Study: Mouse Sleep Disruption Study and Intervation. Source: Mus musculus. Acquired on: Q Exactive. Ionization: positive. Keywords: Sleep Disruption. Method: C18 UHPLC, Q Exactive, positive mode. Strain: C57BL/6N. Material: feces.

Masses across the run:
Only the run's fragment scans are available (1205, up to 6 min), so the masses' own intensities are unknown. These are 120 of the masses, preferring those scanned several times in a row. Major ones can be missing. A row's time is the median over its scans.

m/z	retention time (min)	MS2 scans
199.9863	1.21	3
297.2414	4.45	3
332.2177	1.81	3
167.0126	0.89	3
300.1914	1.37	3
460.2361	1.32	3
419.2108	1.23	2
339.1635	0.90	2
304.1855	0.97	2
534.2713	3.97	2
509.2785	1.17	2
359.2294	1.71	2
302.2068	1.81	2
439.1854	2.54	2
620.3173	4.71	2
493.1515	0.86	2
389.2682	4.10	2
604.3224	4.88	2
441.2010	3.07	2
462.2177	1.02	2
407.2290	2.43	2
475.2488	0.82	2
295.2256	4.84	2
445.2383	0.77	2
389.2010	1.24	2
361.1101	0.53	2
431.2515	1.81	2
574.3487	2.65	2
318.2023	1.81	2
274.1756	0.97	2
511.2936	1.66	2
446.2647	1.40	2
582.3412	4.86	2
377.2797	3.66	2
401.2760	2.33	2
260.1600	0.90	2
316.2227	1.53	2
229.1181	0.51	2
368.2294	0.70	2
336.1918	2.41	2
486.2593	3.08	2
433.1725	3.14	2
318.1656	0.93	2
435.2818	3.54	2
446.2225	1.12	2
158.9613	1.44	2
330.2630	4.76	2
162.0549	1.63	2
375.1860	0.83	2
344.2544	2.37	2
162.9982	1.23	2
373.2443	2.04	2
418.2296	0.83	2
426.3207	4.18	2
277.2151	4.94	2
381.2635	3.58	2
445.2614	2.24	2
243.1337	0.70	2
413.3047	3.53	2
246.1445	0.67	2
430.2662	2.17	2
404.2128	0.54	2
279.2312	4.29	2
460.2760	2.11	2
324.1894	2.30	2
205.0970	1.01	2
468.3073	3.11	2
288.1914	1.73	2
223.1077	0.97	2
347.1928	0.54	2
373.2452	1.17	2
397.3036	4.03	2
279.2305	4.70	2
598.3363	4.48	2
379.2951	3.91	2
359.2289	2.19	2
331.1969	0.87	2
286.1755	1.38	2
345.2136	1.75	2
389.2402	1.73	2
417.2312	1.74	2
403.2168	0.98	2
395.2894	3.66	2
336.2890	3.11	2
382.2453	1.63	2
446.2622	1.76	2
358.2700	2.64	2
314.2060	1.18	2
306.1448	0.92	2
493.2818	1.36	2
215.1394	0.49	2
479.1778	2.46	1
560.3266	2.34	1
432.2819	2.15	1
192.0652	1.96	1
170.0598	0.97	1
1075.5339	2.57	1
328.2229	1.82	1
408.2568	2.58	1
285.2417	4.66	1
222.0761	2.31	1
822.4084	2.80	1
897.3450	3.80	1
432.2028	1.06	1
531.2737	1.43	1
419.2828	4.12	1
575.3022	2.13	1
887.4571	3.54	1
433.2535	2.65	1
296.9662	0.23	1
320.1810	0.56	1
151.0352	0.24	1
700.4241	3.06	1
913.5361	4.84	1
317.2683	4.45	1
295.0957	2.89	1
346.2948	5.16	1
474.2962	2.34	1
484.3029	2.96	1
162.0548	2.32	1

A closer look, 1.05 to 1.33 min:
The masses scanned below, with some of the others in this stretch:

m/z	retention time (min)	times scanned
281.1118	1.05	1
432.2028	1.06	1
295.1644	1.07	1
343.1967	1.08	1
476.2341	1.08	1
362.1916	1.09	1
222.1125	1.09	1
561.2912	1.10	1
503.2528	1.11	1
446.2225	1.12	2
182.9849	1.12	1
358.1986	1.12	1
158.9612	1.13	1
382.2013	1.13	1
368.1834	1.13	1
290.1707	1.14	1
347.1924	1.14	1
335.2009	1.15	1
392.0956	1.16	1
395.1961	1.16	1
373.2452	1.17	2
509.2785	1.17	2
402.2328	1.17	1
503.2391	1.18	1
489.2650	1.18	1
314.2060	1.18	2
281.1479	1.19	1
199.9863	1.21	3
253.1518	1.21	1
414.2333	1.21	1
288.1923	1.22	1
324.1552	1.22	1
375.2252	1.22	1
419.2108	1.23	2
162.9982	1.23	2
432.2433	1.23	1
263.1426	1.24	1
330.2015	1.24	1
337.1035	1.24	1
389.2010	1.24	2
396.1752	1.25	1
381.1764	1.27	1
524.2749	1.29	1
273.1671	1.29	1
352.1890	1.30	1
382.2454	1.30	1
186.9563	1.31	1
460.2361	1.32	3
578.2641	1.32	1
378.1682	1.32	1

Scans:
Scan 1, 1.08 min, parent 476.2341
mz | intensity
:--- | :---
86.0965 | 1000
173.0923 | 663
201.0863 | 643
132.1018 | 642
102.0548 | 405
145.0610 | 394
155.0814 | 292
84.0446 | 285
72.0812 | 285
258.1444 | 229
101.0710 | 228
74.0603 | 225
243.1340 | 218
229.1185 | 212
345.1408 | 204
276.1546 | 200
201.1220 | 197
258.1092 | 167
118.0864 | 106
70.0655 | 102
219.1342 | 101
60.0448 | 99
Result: Ion C19H34N5O9+, likely [M+H]+ of C19H33N5O9; structure open. Likely class: Polypeptides.
Peak assignments:
m/z 60.0448 C2H6NO+
m/z 70.0655 C4H8N+
m/z 72.0812 C4H10N+
m/z 74.0603 C3H8NO+
m/z 84.0446 C4H6NO+
m/z 86.0965 C5H12N+
m/z 101.0710 C4H9N2O+
m/z 102.0548 C4H8NO2+
m/z 118.0864 C5H12NO2+
m/z 132.1018 C6H14NO2+
m/z 145.0610 C5H9N2O3+
m/z 155.0814 C7H11N2O2+
m/z 173.0923 C7H13N2O3+
m/z 201.0863 C8H13N2O4+
m/z 219.1342 C9H19N2O4+
m/z 229.1185 C10H17N2O4+
m/z 243.1340 C11H19N2O4+
m/z 258.1092 C10H16N3O5+
m/z 258.1444 C11H20N3O4+
m/z 276.1546 C11H22N3O5+
m/z 345.1408 C13H21N4O7+

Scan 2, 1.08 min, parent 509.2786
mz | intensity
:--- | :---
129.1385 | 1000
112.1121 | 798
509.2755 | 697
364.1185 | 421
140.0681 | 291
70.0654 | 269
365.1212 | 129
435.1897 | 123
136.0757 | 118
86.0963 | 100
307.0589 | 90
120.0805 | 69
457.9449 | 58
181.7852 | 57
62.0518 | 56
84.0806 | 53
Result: Fragments with one fitting formula: 136.0757 C8H10NO+, 129.1385 C7H17N2+, 120.0805 C8H10N+, 112.1121 C7H14N+, 86.0963 C5H12N+, 84.0806 C5H10N+, 70.0654 C4H8N+. Often a marker: 70.0654 (proline immonium); isomers are possible.

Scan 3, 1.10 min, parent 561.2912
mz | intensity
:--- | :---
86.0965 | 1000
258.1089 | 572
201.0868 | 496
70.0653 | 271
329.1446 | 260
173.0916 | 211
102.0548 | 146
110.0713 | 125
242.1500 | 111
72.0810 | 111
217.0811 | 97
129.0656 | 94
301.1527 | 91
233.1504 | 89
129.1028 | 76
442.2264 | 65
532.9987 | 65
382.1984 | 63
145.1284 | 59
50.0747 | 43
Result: Tentative composition C28H41N4O8+. This ion alone may not settle the call.
Peak assignments:
m/z 70.0653 C4H8N+
m/z 72.0810 C4H10N+
m/z 86.0965 C5H12N+
m/z 102.0548 C4H8NO2+
m/z 110.0713 C5H8N3+
m/z 129.0656 C5H9N2O2+
m/z 129.1028 C6H13N2O+
m/z 173.0916 C7H13N2O3+
m/z 201.0868 C8H13N2O4+
m/z 217.0811 C8H13N2O5+
m/z 233.1504 C10H21N2O4+
m/z 242.1500 C11H20N3O3+
m/z 258.1089 C10H16N3O5+
m/z 301.1527 C17H21N2O3+
m/z 329.1446 C13H21N4O6+

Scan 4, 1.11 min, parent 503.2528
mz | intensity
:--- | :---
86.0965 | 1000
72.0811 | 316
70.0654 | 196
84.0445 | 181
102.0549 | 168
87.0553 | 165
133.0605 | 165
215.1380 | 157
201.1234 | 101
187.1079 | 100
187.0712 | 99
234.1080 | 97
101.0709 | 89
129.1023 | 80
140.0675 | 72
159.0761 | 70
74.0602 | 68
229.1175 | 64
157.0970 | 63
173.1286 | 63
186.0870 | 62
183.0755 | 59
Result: Fragments with one fitting formula: 159.0761 C6H11N2O3+, 129.1023 C6H13N2O+, 102.0549 C4H8NO2+, 101.0709 C4H9N2O+, 87.0553 C3H7N2O+, 86.0965 C5H12N+, 84.0445 C4H6NO+, 74.0602 C3H8NO+, 72.0811 C4H10N+, 70.0654 C4H8N+. Often a marker: 86.0965 (leucine or isoleucine immonium), 84.0445 (glutamate or glutamine fragment), 70.0654 (proline immonium); isomers are possible. Formula candidates: C30H35N2O5+ 0.41.

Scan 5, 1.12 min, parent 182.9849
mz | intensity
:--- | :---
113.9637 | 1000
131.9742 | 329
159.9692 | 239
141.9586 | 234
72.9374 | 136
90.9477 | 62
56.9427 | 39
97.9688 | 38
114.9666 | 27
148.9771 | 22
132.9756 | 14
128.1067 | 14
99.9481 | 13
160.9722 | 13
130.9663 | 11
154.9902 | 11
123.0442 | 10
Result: Likely inorganic or metal-containing ion.

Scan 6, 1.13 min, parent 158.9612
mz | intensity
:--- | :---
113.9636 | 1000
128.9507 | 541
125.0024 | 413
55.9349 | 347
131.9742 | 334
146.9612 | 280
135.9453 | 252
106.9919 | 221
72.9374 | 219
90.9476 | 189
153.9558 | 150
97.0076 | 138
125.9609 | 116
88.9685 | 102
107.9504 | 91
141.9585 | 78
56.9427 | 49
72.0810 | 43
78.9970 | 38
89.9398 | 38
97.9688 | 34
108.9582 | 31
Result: Likely inorganic or metal-containing ion.

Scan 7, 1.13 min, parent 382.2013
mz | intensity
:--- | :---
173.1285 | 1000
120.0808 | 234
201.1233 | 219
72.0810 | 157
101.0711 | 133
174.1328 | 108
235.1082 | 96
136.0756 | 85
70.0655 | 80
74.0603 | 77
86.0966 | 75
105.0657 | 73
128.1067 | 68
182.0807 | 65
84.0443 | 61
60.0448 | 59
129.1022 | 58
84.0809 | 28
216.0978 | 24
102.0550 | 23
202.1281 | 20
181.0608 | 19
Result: Fragments with one fitting formula: 120.0808 C8H10N+, 105.0657 C3H9N2O2+, 101.0711 C4H9N2O+, 86.0966 C5H12N+, 84.0443 C4H6NO+, 74.0603 C3H8NO+, 72.0810 C4H10N+, 70.0655 C4H8N+, 60.0448 C2H6NO+. Often a marker: 120.0808 (phenylalanine immonium); isomers are possible.

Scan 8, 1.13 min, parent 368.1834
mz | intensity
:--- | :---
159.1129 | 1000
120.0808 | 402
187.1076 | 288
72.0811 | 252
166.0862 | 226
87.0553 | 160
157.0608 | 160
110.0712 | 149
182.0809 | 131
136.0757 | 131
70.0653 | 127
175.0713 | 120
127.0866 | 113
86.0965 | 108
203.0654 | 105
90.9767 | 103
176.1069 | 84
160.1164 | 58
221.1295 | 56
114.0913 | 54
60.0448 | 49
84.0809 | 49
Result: Tentatively Ser-Val-Tyr, CC(C)C(NC(=O)C(N)CO)C(=O)NC(Cc1ccc(O)cc1)C(=O)O or a related isomer (C17H25N3O6, [M+H]+).
Possible structures for C17H25N3O6 [M+H]+ (probability):
Ser-Val-Tyr, CC(C)C(NC(=O)C(N)CO)C(=O)NC(Cc1ccc(O)cc1)C(=O)O 0.28
Val-Ser-Tyr, CC(C)C(N)C(=O)NC(CO)C(=O)NC(Cc1ccc(O)cc1)C(=O)O 0.05
other 0.67
Peak assignments:
m/z 60.0448 C2H6NO+
m/z 70.0653 C4H8N+
m/z 72.0811 C4H10N+
m/z 84.0809 C5H10N+
m/z 86.0965 C5H12N+
m/z 87.0553 C3H7N2O+
m/z 110.0712 C5H8N3+
m/z 114.0913 C6H12NO+
m/z 120.0808 C8H10N+
m/z 127.0866 C6H11N2O+
m/z 136.0757 C8H10NO+
m/z 157.0608 C6H9N2O3+
m/z 159.1129 C7H15N2O2+
m/z 166.0862 C9H12NO2+
m/z 175.0713 C6H11N2O4+
m/z 176.1069 C11H14NO+
m/z 182.0809 C9H12NO3+
m/z 187.1076 C8H15N2O3+
m/z 203.0654 C7H11N2O5+
m/z 221.1295 C12H17N2O2+

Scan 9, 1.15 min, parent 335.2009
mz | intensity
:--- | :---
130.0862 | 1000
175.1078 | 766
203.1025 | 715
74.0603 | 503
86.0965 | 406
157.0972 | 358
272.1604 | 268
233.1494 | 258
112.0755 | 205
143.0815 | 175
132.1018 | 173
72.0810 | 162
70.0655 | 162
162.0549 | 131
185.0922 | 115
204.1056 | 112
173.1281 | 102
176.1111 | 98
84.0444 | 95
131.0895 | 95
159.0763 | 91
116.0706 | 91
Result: Fragments with one fitting formula: 159.0763 C6H11N2O3+, 157.0972 C7H13N2O2+, 143.0815 C6H11N2O2+, 130.0862 C6H12NO2+, 116.0706 C5H10NO2+, 86.0965 C5H12N+, 84.0444 C4H6NO+, 74.0603 C3H8NO+, 72.0810 C4H10N+, 70.0655 C4H8N+. Often a marker: 86.0965 (leucine or isoleucine immonium), 70.0655 (proline immonium); isomers are possible.

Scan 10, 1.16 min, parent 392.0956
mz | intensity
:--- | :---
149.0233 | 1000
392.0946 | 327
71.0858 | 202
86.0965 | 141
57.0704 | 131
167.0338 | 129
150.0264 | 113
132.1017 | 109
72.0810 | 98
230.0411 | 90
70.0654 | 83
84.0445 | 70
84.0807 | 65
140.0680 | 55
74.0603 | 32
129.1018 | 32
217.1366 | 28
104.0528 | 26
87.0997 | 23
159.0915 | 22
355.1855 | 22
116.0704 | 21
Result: Tentative composition C16H19NNaO9+. This ion alone may not settle the call.
Peak assignments:
m/z 57.0704 C4H9+
m/z 70.0654 C4H8N+
m/z 71.0858 C5H11+
m/z 72.0810 C4H10N+
m/z 84.0445 C4H6NO+
m/z 84.0807 C5H10N+
m/z 86.0965 C5H12N+
m/z 132.1017 C6H14NO2+
m/z 140.0680 C5H11NNaO2+
m/z 149.0233 C8H5O3+
m/z 167.0338 C8H7O4+
m/z 230.0411 C10H9NNaO4+
m/z 392.0946 precursor

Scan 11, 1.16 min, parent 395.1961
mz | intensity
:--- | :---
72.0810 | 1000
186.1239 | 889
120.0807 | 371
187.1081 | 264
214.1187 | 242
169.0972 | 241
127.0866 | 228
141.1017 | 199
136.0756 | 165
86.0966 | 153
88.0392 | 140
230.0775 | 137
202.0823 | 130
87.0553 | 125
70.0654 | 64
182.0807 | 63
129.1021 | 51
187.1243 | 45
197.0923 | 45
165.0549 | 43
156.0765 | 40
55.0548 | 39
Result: Tentative composition C15H31N4O6S+. This ion alone may not settle the call.
Peak assignments:
m/z 70.0654 C4H8N+
m/z 72.0810 C4H10N+
m/z 86.0966 C5H12N+
m/z 87.0553 C3H7N2O+
m/z 88.0392 C3H6NO2+
m/z 120.0807 C8H10N+
m/z 127.0866 C6H11N2O+
m/z 129.1021 C6H13N2O+
m/z 136.0756 C8H10NO+
m/z 141.1017 C7H13N2O+
m/z 156.0765 C6H10N3O2+
m/z 165.0549 C9H9O3+
m/z 169.0972 C8H13N2O2+
m/z 182.0807 C9H12NO3+
m/z 186.1239 C8H16N3O2+
m/z 187.1081 C8H15N2O3+
m/z 197.0923 C9H13N2O3+
m/z 202.0823 C7H12N3O4+
m/z 214.1187 C9H16N3O3+
m/z 230.0775 C8H12N3O5+

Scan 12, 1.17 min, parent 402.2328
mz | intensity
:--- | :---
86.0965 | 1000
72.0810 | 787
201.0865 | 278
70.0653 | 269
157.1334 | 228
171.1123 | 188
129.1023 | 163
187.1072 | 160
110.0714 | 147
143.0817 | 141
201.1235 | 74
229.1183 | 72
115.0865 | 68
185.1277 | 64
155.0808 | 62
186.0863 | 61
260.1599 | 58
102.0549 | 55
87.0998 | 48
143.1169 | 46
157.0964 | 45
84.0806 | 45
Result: Fragments with one fitting formula: 129.1023 C6H13N2O+, 115.0865 C5H11N2O+, 102.0549 C4H8NO2+, 86.0965 C5H12N+, 72.0810 C4H10N+, 70.0653 C4H8N+. Often a marker: 86.0965 (leucine or isoleucine immonium), 70.0653 (proline immonium); isomers are possible.

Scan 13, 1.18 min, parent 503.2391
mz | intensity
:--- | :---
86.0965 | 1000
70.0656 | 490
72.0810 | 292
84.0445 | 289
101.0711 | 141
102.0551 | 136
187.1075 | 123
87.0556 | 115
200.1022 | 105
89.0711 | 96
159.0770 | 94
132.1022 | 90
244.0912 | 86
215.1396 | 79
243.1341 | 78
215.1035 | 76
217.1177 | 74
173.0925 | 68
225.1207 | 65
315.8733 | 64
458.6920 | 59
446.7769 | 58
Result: Fragments with one fitting formula: 132.1022 C6H14NO2+, 102.0551 C4H8NO2+, 101.0711 C4H9N2O+, 89.0711 C3H9N2O+, 87.0556 C3H7N2O+, 86.0965 C5H12N+, 84.0445 C4H6NO+, 72.0810 C4H10N+, 70.0656 C4H8N+. Often a marker: 86.0965 (leucine or isoleucine immonium), 84.0445 (glutamate or glutamine fragment), 70.0656 (proline immonium); isomers are possible. Formula candidates: C26H35N2O8+ 0.12.

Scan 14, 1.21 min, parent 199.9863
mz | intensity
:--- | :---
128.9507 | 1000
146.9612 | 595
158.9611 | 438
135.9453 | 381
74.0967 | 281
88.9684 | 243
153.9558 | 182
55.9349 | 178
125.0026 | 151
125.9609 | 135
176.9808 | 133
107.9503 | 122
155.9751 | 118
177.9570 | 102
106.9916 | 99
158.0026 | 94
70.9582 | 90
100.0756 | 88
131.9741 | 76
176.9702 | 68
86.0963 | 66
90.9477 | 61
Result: Likely inorganic or metal-containing ion.

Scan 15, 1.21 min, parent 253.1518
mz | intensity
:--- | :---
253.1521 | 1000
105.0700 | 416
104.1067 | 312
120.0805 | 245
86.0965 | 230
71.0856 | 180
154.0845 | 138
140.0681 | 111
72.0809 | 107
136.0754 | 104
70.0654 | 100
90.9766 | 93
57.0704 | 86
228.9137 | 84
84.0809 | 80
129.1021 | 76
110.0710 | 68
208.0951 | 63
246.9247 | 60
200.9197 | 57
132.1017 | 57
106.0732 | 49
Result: Ion C11H22N2NaO3+, likely [M+Na]+ of C11H22N2O3; structure open. Likely class: Carboxylic acids and derivatives. A better scan would help confirm this.
Peak assignments:
m/z 57.0704 C4H9+
m/z 70.0654 C4H8N+
m/z 71.0856 C5H11+
m/z 72.0809 C4H10N+
m/z 84.0809 C5H10N+
m/z 86.0965 C5H12N+
m/z 104.1067 C5H14NO+
m/z 105.0700 C8H9+
m/z 120.0805 C8H10N+
m/z 129.1021 C6H13N2O+
m/z 132.1017 C6H14NO2+
m/z 136.0754 C8H10NO+
m/z 140.0681 C5H11NNaO2+
m/z 154.0845 C6H13NNaO2+ (loss of C5H9NO)
m/z 208.0951 C9H15NNaO3+ (loss of C2H7N)
m/z 253.1521 precursor

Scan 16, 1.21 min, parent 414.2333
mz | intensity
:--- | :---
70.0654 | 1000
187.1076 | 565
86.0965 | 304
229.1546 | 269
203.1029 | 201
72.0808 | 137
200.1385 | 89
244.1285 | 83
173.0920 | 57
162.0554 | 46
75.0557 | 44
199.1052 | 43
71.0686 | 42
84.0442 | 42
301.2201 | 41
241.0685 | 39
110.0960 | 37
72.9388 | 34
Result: Tentative composition C18H32N5O6+.
Peak assignments:
m/z 70.0654 C4H8N+
m/z 72.0808 C4H10N+
m/z 75.0557 C2H7N2O+
m/z 84.0442 C4H6NO+
m/z 86.0965 C5H12N+
m/z 162.0554 C9H8NO2+
m/z 173.0920 C7H13N2O3+
m/z 187.1076 C8H15N2O3+
m/z 200.1385 C9H18N3O2+
m/z 203.1029 C8H15N2O4+
m/z 229.1546 C11H21N2O3+
m/z 244.1285 C10H18N3O4+

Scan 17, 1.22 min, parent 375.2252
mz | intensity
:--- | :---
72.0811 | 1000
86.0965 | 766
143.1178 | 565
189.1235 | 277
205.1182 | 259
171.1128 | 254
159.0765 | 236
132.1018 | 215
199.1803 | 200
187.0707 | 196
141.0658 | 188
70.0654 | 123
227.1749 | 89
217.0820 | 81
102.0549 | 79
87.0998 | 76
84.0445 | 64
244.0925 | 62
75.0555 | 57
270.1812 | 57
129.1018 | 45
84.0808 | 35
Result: Tentative composition C16H31N4O6+. A better scan would help confirm this.
Peak assignments:
m/z 70.0654 C4H8N+
m/z 72.0811 C4H10N+
m/z 75.0555 C2H7N2O+
m/z 84.0445 C4H6NO+
m/z 86.0965 C5H12N+
m/z 102.0549 C4H8NO2+
m/z 129.1018 C6H13N2O+
m/z 132.1018 C6H14NO2+
m/z 141.0658 C6H9N2O2+
m/z 143.1178 C7H15N2O+
m/z 159.0765 C6H11N2O3+
m/z 171.1128 C8H15N2O2+
m/z 187.0707 C7H11N2O4+
m/z 189.1235 C8H17N2O3+
m/z 199.1803 C11H23N2O+
m/z 205.1182 C8H17N2O4+
m/z 217.0820 C8H13N2O5+
m/z 227.1749 C12H23N2O2+
m/z 244.0925 C9H14N3O5+
m/z 270.1812 C13H24N3O3+

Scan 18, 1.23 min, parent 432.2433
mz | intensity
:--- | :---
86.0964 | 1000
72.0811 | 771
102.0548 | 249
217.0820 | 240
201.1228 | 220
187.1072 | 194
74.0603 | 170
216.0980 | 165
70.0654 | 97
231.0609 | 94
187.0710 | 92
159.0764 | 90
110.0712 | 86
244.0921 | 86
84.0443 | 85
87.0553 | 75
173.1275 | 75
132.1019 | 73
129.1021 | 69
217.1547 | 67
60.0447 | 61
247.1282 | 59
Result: Ion C18H34N5O7+, likely [M+H]+ of C18H33N5O7; structure open. A better scan would help confirm this.
Peak assignments:
m/z 60.0447 C2H6NO+
m/z 70.0654 C4H8N+
m/z 72.0811 C4H10N+
m/z 74.0603 C3H8NO+
m/z 84.0443 C4H6NO+
m/z 86.0964 C5H12N+
m/z 87.0553 C3H7N2O+
m/z 102.0548 C4H8NO2+
m/z 110.0712 C5H8N3+
m/z 129.1021 C6H13N2O+
m/z 132.1019 C6H14NO2+
m/z 159.0764 C6H11N2O3+
m/z 173.1275 C8H17N2O2+
m/z 187.0710 C7H11N2O4+
m/z 187.1072 C8H15N2O3+
m/z 201.1228 C9H17N2O3+
m/z 216.0980 C8H14N3O4+
m/z 217.0820 C8H13N2O5+
m/z 217.1547 C10H21N2O3+
m/z 231.0609 C8H11N2O6+
m/z 244.0921 C9H14N3O5+
m/z 247.1282 C10H19N2O5+

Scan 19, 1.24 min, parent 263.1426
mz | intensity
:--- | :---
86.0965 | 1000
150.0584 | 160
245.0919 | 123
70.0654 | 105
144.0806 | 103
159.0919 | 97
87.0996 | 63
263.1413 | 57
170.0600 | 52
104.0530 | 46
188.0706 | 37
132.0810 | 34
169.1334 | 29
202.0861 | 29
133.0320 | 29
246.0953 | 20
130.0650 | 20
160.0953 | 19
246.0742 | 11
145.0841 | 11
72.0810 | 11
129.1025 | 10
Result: Likely Leu-met, CSCCC(NC(=O)C(N)CC(C)C)C(=O)O or a close isomer (C11H22N2O3S, [M+H]+). Likely class: Carboxylic acids and derivatives.
Possible structures for C11H22N2O3S [M+H]+ (probability):
Leu-met, CSCCC(NC(=O)C(N)CC(C)C)C(=O)O 0.39
H-Ile-Met-OH, CCC(C)C(N)C(=O)NC(CCSC)C(=O)O 0.06
other 0.55
Peak assignments:
m/z 70.0654 C4H8N+
m/z 86.0965 C5H12N+
m/z 104.0530 C4H10NS+
m/z 144.0806 C10H10N+
m/z 150.0584 C5H12NO2S+
m/z 159.0919 C10H11N2+
m/z 263.1413 precursor

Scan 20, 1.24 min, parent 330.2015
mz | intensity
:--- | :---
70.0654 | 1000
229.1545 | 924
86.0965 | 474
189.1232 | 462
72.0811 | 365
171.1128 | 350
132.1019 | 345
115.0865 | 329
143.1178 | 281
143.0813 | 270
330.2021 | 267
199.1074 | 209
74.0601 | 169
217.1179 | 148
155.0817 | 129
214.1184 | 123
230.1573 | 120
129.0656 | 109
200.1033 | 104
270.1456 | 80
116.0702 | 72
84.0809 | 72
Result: Ion C15H28N3O5+, likely [M+H]+ of C15H27N3O5; structure open.
Possible structures for C15H27N3O5 [M+H]+ (probability):
Thr-Pro-Ile, CCC(C)C(NC(=O)C1CCCN1C(=O)C(N)C(C)O)C(=O)O 0.14
Thr-Pro-Leu, CC(C)CC(NC(=O)C1CCCN1C(=O)C(N)C(C)O)C(=O)O 0.04
other 0.82
Peak assignments:
m/z 70.0654 C4H8N+
m/z 72.0811 C4H10N+
m/z 74.0601 C3H8NO+
m/z 84.0809 C5H10N+
m/z 86.0965 C5H12N+
m/z 115.0865 C5H11N2O+
m/z 116.0702 C5H10NO2+
m/z 129.0656 C5H9N2O2+
m/z 132.1019 C6H14NO2+
m/z 143.0813 C6H11N2O2+
m/z 143.1178 C7H15N2O+
m/z 155.0817 C7H11N2O2+
m/z 171.1128 C8H15N2O2+
m/z 189.1232 C8H17N2O3+
m/z 199.1074 C9H15N2O3+
m/z 200.1033 C8H14N3O3+
m/z 214.1184 C9H16N3O3+
m/z 217.1179 C9H17N2O4+
m/z 229.1545 C11H21N2O3+
m/z 270.1456 C12H20N3O4+ (loss of C3H8O)
m/z 330.2021 precursor

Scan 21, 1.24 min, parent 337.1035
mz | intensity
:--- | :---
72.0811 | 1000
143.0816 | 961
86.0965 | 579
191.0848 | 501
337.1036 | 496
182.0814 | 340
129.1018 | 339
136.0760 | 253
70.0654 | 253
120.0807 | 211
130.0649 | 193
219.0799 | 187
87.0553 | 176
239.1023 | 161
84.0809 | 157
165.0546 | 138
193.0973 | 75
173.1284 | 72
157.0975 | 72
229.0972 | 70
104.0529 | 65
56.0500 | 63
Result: Fragments with one fitting formula: 143.0816 C6H11N2O2+, 136.0760 C8H10NO+, 130.0649 C9H8N+, 120.0807 C8H10N+, 87.0553 C3H7N2O+, 86.0965 C5H12N+, 84.0809 C5H10N+, 72.0811 C4H10N+, 70.0654 C4H8N+, 56.0500 C3H6N+. Often a marker: 136.0760 (tyrosine immonium), 130.0649 (indole methylene), 120.0807 (phenylalanine immonium); isomers are possible. Formula candidates: C15H17N2O7+ 0.15; C16H13N6O3+ 0.08.

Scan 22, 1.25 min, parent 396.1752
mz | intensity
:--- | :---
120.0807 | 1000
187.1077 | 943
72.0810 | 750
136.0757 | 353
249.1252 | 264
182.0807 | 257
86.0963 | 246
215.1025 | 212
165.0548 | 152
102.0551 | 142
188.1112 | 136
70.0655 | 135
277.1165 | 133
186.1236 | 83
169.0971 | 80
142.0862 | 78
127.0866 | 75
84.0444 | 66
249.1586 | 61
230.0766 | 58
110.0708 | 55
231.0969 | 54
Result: Tentatively Asp-Val-Tyr, CC(C)C(NC(=O)C(N)CC(=O)O)C(=O)NC(Cc1ccc(O)cc1)C(=O)O or a related isomer (C18H25N3O7, [M+H]+). Likely class: Polypeptides.
Peak assignments:
m/z 70.0655 C4H8N+
m/z 72.0810 C4H10N+
m/z 84.0444 C4H6NO+
m/z 86.0963 C5H12N+
m/z 102.0551 C4H8NO2+
m/z 110.0708 C5H8N3+
m/z 120.0807 C8H10N+
m/z 127.0866 C6H11N2O+
m/z 136.0757 C8H10NO+
m/z 142.0862 C7H12NO2+
m/z 165.0548 C9H9O3+
m/z 169.0971 C8H13N2O2+
m/z 182.0807 C9H12NO3+
m/z 186.1236 C8H16N3O2+
m/z 187.1077 C8H15N2O3+
m/z 215.1025 C9H15N2O4+
m/z 230.0766 C8H12N3O5+
m/z 231.0969 C9H15N2O5+
m/z 249.1252 C16H15N3+•
m/z 249.1586 C14H21N2O2+
m/z 277.1165 C14H17N2O4+

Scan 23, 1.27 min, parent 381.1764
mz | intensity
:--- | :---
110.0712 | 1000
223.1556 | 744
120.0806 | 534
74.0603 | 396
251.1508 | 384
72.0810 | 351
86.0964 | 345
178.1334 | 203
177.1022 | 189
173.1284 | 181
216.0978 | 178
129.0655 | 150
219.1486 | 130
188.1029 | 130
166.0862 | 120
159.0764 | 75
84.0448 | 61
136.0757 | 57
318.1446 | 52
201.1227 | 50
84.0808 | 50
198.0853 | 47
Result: Ion C17H25N4O6+, likely [M+H]+ of C17H24N4O6; structure open.
Peak assignments:
m/z 72.0810 C4H10N+
m/z 74.0603 C3H8NO+
m/z 84.0448 C4H6NO+
m/z 84.0808 C5H10N+
m/z 86.0964 C5H12N+
m/z 110.0712 C5H8N3+
m/z 120.0806 C8H10N+
m/z 129.0655 C5H9N2O2+
m/z 136.0757 C8H10NO+
m/z 159.0764 C6H11N2O3+
m/z 166.0862 C9H12NO2+
m/z 173.1284 C8H17N2O2+
m/z 177.1022 C10H13N2O+
m/z 178.1334 C10H16N3+
m/z 188.1029 C7H14N3O3+
m/z 201.1227 C9H17N2O3+
m/z 216.0978 C8H14N3O4+
m/z 219.1486 C13H19N2O+
m/z 223.1556 C11H19N4O+
m/z 251.1508 C12H19N4O2+
m/z 318.1446 C16H20N3O4+ (loss of CH5NO2)

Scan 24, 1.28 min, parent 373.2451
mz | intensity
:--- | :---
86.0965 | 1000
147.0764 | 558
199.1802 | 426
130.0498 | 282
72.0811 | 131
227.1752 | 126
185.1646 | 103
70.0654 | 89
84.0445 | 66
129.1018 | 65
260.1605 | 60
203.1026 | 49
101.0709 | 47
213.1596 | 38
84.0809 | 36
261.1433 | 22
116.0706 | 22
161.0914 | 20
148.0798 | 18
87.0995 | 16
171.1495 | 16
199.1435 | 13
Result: Tentatively Ile-Ile-Gln, CCC(C)C(N)C(=O)NC(C(=O)NC(CCC(N)=O)C(=O)O)C(C)CC or a related isomer (C17H32N4O5, [M+H]+). Likely class: Polypeptides.
Possible structures for C17H32N4O5 [M+H]+ (probability):
Ile-Ile-Gln, CCC(C)C(N)C(=O)NC(C(=O)NC(CCC(N)=O)C(=O)O)C(C)CC 0.12
Ile-Leu-Gln, CCC(C)C(N)C(=O)NC(CC(C)C)C(=O)NC(CCC(N)=O)C(=O)O 0.04
Leu-Leu-Gln, CC(C)CC(N)C(=O)NC(CC(C)C)C(=O)NC(CCC(N)=O)C(=O)O 0.03
other 0.81
Peak assignments:
m/z 70.0654 C4H8N+
m/z 72.0811 C4H10N+
m/z 84.0445 C4H6NO+
m/z 86.0965 C5H12N+
m/z 101.0709 C4H9N2O+
m/z 129.1018 C6H13N2O+
m/z 130.0498 C5H8NO3+
m/z 147.0764 C5H11N2O3+
m/z 185.1646 C10H21N2O+
m/z 199.1802 C11H23N2O+
m/z 203.1026 C8H15N2O4+
m/z 227.1752 C12H23N2O2+
m/z 260.1605 C11H22N3O4+

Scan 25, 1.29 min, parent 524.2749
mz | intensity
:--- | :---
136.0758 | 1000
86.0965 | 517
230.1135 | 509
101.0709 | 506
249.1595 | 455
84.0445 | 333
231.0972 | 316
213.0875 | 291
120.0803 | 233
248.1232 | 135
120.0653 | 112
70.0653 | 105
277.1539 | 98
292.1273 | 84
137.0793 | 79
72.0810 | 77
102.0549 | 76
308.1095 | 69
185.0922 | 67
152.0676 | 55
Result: Ion C24H38N5O8+, likely [M+H]+ of C24H37N5O8; structure open. Likely class: Polypeptides.
Possible structures for C24H37N5O8 [M+H]+ (probability):
CCC(C)C(N)C(=O)NC(Cc1ccc(O)cc1)C(=O)NC(CCC(N)=O)C(=O)NC(C(=O)O)C(C)O (in silico) 0.10
CC(C)CC(N)C(=O)NC(Cc1ccc(O)cc1)C(=O)NC(CCC(N)=O)C(=O)NC(C(=O)O)C(C)O (in silico) 0.04
other 0.86
Peak assignments:
m/z 70.0653 C4H8N+
m/z 72.0810 C4H10N+
m/z 84.0445 C4H6NO+
m/z 86.0965 C5H12N+
m/z 101.0709 C4H9N2O+
m/z 102.0549 C4H8NO2+
m/z 120.0653 C4H10NO3+
m/z 120.0803 C8H10N+
m/z 136.0758 C8H10NO+
m/z 185.0922 C8H13N2O3+
m/z 213.0875 C9H13N2O4+
m/z 230.1135 C9H16N3O4+
m/z 231.0972 C9H15N2O5+
m/z 248.1232 C9H18N3O5+
m/z 249.1595 C14H21N2O2+
m/z 277.1539 C15H21N2O3+
m/z 308.1095 C10H18N3O8+

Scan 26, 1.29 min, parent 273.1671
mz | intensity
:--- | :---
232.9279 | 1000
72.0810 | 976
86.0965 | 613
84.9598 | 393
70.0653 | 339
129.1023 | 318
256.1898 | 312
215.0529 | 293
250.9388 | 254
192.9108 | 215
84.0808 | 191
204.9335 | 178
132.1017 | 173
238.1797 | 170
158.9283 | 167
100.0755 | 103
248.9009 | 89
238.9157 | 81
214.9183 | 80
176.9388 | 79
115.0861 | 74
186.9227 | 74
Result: Fragments with one fitting formula: 129.1023 C6H13N2O+, 115.0861 C5H11N2O+, 86.0965 C5H12N+, 84.0808 C5H10N+, 72.0810 C4H10N+, 70.0653 C4H8N+. Often a marker: 86.0965 (leucine or isoleucine immonium), 84.0808 (lysine or pipecolate immonium), 70.0653 (proline immonium); isomers are possible.

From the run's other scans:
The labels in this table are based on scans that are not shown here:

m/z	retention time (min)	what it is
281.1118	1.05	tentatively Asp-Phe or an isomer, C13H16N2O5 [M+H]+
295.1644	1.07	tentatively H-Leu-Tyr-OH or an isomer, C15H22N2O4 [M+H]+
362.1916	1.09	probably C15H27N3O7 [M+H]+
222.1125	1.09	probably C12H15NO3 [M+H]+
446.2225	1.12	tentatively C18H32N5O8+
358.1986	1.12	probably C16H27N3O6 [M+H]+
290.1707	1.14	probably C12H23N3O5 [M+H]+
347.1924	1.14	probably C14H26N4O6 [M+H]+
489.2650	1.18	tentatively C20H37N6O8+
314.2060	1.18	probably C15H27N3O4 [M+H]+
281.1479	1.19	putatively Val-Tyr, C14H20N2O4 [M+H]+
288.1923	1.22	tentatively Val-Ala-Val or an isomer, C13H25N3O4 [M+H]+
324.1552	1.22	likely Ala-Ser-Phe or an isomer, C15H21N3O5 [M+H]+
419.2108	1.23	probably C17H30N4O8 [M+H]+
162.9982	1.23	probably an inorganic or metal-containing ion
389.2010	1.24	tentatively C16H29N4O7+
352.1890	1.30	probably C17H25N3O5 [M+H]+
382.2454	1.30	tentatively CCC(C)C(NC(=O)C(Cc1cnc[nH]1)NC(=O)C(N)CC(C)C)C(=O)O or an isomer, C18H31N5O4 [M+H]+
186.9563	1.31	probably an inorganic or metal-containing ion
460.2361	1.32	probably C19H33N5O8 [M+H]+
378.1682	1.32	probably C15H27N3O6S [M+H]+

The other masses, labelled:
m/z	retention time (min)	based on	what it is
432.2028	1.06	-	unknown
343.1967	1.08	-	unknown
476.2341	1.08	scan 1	probably C19H33N5O9 [M+H]+
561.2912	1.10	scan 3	tentatively C28H41N4O8+
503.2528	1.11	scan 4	unknown
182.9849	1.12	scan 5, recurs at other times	probably an inorganic or metal-containing ion (perhaps background, or a peak's tail)
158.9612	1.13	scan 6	probably an inorganic or metal-containing ion
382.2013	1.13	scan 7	unknown
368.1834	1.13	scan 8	tentatively Ser-Val-Tyr or an isomer, C17H25N3O6 [M+H]+
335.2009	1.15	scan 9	unknown
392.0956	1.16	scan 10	tentatively C16H19NNaO9+
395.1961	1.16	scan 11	tentatively C15H31N4O6S+
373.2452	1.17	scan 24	tentatively Ile-Ile-Gln or an isomer, C17H32N4O5 [M+H]+
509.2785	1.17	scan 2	unknown
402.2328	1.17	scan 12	unknown
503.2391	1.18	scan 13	unknown
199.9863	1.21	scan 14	probably an inorganic or metal-containing ion
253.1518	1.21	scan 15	probably C11H22N2O3 [M+Na]+
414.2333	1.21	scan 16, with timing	probably [M+H-H2O]+ of the molecule that gives 432.2433 (C18H33N5O7)
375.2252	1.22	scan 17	tentatively C16H31N4O6+
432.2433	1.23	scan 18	probably C18H33N5O7 [M+H]+
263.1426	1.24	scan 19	likely Leu-met or an isomer, C11H22N2O3S [M+H]+
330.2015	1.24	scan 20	probably C15H27N3O5 [M+H]+
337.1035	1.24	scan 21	unknown
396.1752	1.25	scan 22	tentatively Asp-Val-Tyr or an isomer, C18H25N3O7 [M+H]+
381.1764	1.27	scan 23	probably C17H24N4O6 [M+H]+
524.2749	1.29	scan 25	probably C24H37N5O8 [M+H]+
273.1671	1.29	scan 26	unknown
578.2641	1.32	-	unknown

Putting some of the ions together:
- At 1.23 min, 2 masses probably come from one molecule, C18H33N5O7: 432.2433 [M+H]+ and 414.2333 [M+H-H2O]+.